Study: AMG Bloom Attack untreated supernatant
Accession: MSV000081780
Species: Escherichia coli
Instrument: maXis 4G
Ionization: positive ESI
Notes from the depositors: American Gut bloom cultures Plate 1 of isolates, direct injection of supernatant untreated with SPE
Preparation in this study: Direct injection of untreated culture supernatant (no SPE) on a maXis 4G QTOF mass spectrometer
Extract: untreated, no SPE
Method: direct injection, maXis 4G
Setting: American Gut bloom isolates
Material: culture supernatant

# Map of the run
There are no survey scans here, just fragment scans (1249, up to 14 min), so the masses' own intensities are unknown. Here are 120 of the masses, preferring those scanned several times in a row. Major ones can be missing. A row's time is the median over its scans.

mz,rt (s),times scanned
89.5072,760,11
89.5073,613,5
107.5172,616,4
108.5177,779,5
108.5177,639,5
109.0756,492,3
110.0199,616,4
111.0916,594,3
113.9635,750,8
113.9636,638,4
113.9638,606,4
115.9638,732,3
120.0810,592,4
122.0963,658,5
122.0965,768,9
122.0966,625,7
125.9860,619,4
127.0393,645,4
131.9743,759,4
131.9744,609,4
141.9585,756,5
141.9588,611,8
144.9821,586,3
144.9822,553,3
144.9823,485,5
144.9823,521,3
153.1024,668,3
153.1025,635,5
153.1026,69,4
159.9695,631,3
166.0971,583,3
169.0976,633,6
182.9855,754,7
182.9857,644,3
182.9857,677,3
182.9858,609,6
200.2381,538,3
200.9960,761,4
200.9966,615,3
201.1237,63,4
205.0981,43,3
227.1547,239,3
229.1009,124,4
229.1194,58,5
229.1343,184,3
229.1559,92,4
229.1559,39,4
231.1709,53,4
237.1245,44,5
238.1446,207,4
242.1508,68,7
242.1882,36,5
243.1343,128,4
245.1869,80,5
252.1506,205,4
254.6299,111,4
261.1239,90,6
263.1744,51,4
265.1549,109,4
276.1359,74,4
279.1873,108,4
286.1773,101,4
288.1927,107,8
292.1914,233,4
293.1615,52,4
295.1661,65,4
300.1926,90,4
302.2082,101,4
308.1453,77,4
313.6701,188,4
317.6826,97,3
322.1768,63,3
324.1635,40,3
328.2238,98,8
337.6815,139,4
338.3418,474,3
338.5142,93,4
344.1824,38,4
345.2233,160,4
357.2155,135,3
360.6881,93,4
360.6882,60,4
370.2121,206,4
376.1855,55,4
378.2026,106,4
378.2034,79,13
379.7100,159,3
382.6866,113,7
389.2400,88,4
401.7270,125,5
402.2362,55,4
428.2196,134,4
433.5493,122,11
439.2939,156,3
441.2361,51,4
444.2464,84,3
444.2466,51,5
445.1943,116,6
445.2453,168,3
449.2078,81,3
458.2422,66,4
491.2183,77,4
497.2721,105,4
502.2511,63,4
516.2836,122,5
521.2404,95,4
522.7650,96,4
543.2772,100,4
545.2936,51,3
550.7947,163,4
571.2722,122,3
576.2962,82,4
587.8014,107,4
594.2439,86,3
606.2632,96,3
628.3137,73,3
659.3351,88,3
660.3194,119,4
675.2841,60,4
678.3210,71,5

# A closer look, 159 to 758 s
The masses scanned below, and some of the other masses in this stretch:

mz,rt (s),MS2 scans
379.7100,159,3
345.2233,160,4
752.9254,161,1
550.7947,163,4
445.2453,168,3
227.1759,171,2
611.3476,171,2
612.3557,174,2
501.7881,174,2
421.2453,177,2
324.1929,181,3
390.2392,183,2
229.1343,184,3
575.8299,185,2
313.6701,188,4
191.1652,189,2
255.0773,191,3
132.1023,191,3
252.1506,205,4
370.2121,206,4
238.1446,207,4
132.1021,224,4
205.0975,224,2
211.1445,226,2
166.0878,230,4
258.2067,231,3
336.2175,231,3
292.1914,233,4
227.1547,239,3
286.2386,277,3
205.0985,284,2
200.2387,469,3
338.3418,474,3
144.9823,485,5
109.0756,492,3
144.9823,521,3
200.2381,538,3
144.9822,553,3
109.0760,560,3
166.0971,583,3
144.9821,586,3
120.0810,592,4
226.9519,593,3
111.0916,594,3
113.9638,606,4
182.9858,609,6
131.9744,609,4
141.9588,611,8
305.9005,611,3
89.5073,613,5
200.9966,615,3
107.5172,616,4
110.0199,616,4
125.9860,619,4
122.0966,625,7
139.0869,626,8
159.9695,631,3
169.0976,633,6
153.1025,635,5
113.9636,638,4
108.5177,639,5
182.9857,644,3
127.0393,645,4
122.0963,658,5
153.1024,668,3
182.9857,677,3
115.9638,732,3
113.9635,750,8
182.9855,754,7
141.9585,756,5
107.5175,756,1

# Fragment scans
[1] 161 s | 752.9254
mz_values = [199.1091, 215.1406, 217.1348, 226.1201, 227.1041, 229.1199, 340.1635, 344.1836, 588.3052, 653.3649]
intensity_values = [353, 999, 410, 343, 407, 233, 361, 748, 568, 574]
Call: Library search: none. Formula: undetermined.

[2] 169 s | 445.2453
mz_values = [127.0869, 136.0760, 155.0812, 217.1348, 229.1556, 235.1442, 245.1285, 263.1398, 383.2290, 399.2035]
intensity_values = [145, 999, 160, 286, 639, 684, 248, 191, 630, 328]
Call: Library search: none. Formula candidates: C23H33N4O5+, score 0.09. Neutral losses: C2H6O to 399.2035.

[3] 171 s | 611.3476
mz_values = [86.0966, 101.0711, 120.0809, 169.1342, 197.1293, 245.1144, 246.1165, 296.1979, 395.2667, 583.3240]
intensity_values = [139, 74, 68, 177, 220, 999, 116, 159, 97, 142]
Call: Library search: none. Formula: undetermined. Low-mass fragments fit 169.1342 C9H17N2O+, 120.0809 C8H10N+, 101.0711 C4H9N2O+, 86.0966 C5H12N+.

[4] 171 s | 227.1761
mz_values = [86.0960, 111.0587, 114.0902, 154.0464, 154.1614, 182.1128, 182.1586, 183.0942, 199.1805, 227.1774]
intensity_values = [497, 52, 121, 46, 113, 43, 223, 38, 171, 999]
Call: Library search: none. Formula: undetermined. Neutral losses: CO to 199.1805. Low-mass fragments fit 86.0960 C5H12N+. Often a marker: 86.0960 (leucine or isoleucine immonium); isomers are possible.

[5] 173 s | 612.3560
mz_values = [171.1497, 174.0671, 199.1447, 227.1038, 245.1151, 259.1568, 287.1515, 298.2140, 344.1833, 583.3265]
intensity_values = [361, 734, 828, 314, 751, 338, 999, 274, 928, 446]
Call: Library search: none. Formula: undetermined. Low-mass fragments fit 171.1497 C9H19N2O+.

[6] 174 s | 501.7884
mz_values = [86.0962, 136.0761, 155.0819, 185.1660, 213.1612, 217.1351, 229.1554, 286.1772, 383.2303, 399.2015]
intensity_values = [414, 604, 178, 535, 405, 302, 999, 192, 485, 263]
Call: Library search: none. Formula: undetermined. Low-mass fragments fit 136.0761 C8H10NO+, 86.0962 C5H12N+. Often a marker: 136.0761 (tyrosine immonium), 86.0962 (leucine or isoleucine immonium); isomers are possible.

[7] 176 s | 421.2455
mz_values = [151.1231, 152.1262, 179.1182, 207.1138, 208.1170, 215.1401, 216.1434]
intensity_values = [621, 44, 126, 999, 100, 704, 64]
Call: Likely formula C21H32N4O5 ([M+H]+, ion C21H33N4O5+). Class: Carboxylic acids and derivatives.

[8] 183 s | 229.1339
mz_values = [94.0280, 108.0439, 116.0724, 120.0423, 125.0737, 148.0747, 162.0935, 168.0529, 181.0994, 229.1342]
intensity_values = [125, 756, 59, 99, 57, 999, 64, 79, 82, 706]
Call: Tentative composition C14H17N2O+. This scan alone may not settle the call.

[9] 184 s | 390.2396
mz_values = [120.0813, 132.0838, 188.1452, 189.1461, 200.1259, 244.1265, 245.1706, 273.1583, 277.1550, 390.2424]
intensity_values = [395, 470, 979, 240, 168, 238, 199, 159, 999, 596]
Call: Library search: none. Formula: undetermined. Low-mass fragments fit 120.0813 C8H10N+. Often a marker: 120.0813 (phenylalanine immonium); isomers are possible.

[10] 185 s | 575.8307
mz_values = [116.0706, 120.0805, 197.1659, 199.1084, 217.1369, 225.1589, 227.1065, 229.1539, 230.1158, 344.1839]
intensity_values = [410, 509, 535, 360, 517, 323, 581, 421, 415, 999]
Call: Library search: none. Formula: undetermined. Low-mass fragments fit 120.0805 C8H10N+, 116.0706 C5H10NO2+. Often a marker: 120.0805 (phenylalanine immonium); isomers are possible.

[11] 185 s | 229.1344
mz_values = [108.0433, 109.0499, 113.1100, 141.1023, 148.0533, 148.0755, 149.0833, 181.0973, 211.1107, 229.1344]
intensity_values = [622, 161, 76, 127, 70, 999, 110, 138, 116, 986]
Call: Likely formula C14H16N2O ([M+H]+, ion C14H17N2O+). This scan alone may not settle the call.
Candidates for C14H16N2O [M+H]+, with the chance of each:
- Metyrapol, CC(C)(c1cccnc1)C(O)c1cccnc1 10%
- something else 90%

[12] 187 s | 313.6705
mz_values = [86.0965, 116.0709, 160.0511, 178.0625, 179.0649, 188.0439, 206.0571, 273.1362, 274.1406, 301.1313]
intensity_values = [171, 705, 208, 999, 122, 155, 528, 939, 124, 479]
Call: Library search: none. Formula: undetermined. Low-mass fragments fit 86.0965 C5H12N+. Often a marker: 86.0965 (leucine or isoleucine immonium); isomers are possible.

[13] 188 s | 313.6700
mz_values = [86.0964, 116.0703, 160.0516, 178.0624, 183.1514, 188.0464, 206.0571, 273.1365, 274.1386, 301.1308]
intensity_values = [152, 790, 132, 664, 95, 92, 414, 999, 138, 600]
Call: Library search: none. Formula: undetermined. Low-mass fragments fit 86.0964 C5H12N+. Often a marker: 86.0964 (leucine or isoleucine immonium); isomers are possible.

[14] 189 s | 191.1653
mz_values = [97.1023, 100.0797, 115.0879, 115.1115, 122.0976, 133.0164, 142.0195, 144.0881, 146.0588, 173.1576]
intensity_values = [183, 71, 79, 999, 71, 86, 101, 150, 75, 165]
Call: Likely formula C10H22O3 ([M+H]+, ion C10H23O3+).
Candidates for C10H22O3 [M+H]+, with the chance of each:
- 1-(1-butoxypropan-2-yloxy)propan-2-ol, CCCCOCC(C)OCC(C)O 10%
- CCC(O)C(O)CC(CC)C(C)O (in silico) 4%
- decane-2,3,4-triol, CCCCCCC(O)C(O)C(C)O (in silico) 3%
- something else 83%

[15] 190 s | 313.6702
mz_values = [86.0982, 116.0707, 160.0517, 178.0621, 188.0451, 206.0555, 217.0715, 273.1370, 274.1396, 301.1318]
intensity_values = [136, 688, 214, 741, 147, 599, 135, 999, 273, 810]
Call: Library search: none. Formula: undetermined.

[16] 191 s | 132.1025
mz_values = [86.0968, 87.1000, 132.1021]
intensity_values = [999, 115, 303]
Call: Tentatively Leucine, CC(C)CC(N)C(=O)O or a related isomer (C6H13NO2, [M+H]+). Class: Carboxylic acids and derivatives.

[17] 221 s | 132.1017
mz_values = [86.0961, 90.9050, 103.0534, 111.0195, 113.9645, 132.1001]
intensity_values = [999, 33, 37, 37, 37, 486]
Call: Tentatively Leucine, CC(C)CC(N)C(=O)O or a related isomer (C6H13NO2, [M+H]+). Class: Carboxylic acids and derivatives. This scan alone may not settle the call.

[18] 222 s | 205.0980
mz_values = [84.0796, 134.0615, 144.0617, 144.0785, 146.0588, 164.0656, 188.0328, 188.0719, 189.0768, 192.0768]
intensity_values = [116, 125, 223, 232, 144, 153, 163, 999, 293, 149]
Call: Likely formula C11H12N2O2 ([M+H]+, ion C11H13N2O2+).

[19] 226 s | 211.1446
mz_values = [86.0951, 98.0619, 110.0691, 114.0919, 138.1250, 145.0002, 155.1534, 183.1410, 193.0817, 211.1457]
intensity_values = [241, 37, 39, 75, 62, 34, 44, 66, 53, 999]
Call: Likely formula C11H18N2O2 ([M+H]+, ion C11H19N2O2+).

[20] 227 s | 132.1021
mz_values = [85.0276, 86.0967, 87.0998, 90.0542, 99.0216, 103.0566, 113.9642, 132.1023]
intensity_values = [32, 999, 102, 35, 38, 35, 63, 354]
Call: Tentatively Leucine, CC(C)CC(N)C(=O)O or a related isomer (C6H13NO2, [M+H]+). Class: Carboxylic acids and derivatives. This scan alone may not settle the call.

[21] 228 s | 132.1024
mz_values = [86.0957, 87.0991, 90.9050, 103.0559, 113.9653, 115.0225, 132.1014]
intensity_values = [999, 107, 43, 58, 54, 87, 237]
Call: Tentatively Leucine, CC(C)CC(N)C(=O)O or a related isomer (C6H13NO2, [M+H]+). Class: Carboxylic acids and derivatives. This scan alone may not settle the call.

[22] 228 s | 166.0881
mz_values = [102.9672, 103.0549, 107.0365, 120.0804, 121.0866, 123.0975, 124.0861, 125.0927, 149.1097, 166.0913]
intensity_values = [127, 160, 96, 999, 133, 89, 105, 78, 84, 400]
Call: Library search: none. Formula: undetermined. Low-mass fragments fit 103.0549 C8H7+.

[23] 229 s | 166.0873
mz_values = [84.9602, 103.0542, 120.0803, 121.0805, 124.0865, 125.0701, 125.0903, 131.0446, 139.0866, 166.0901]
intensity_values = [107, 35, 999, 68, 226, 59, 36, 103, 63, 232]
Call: Likely formula C9H11NO2 ([M+H]+, ion C9H12NO2+). This scan alone may not settle the call.
Candidates for C9H11NO2 [M+H]+, with the chance of each:
- Phenylalanine, NC(Cc1ccccc1)C(=O)O 16%
- something else 84%

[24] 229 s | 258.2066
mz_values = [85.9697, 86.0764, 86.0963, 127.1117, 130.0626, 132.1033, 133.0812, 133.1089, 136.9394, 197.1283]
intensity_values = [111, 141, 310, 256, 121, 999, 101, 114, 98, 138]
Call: Likely formula C14H27NO3 ([M+H]+, ion C14H28NO3+).

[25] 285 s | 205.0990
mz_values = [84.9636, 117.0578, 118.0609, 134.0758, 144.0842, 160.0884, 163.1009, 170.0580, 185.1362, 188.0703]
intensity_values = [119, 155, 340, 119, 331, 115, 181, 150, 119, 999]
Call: Ion formula C11H13N2O2+; adduct and structure open. This scan alone may not settle the call.

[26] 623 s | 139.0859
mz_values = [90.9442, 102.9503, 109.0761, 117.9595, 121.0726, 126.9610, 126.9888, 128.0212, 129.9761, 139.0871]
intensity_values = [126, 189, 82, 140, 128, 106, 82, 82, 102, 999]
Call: Tentative composition C7H11N2O+. This scan alone may not settle the call.

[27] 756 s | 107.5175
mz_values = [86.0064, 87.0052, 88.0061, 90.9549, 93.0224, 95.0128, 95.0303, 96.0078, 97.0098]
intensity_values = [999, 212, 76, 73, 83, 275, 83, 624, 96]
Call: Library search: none. Formula: undetermined.

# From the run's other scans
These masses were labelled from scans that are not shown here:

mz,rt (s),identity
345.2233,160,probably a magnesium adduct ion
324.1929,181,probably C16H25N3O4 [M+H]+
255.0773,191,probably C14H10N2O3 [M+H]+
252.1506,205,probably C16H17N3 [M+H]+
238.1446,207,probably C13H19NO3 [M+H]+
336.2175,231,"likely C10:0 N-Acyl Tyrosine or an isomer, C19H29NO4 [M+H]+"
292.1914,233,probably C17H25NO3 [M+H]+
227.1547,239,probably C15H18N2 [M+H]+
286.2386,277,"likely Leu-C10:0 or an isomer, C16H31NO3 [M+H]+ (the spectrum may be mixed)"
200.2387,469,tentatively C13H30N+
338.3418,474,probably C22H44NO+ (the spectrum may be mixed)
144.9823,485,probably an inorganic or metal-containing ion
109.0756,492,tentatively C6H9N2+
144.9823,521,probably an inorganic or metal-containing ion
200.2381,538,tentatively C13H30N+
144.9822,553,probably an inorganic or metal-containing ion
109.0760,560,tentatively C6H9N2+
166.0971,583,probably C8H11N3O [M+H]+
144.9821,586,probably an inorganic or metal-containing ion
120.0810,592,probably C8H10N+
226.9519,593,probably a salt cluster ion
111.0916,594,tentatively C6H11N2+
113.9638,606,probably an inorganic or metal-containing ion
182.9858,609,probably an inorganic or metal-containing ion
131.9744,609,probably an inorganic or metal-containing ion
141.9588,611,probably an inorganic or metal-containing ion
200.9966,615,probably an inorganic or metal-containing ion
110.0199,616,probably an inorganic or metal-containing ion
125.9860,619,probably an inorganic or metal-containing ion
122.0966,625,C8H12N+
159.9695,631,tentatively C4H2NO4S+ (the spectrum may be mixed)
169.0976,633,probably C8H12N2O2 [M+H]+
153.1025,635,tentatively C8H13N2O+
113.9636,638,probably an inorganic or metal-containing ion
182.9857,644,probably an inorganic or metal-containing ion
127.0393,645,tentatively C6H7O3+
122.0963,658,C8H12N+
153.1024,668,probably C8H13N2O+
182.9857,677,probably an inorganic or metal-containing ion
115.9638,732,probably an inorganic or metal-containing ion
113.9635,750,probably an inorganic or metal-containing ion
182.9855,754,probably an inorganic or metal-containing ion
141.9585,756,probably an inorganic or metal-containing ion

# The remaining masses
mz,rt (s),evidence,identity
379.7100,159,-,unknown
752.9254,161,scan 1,unknown
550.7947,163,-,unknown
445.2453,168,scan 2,unknown
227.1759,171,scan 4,unknown
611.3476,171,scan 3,unknown
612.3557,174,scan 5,unknown
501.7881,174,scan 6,unknown
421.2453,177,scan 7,probably C21H32N4O5 [M+H]+
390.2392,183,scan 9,unknown
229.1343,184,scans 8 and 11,probably C14H16N2O [M+H]+
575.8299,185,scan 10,unknown
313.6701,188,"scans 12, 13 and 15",unknown
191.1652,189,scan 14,probably C10H22O3 [M+H]+
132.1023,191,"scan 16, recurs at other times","tentatively Leucine or an isomer, C6H13NO2 [M+H]+ (perhaps background, or a peak's tail)"
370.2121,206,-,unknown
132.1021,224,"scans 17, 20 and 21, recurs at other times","tentatively Leucine or an isomer, C6H13NO2 [M+H]+ (perhaps background, or a peak's tail)"
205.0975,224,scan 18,probably C11H12N2O2 [M+H]+
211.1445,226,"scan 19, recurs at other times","probably C11H18N2O2 [M+H]+ (perhaps background, or a peak's tail)"
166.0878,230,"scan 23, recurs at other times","probably C9H11NO2 [M+H]+ (perhaps background, or a peak's tail)"
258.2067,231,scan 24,probably C14H27NO3 [M+H]+
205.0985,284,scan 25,probably C11H13N2O2+
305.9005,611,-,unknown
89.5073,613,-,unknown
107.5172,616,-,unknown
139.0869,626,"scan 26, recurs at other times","tentatively C7H11N2O+ (perhaps background, or a peak's tail)"
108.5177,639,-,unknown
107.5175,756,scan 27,unknown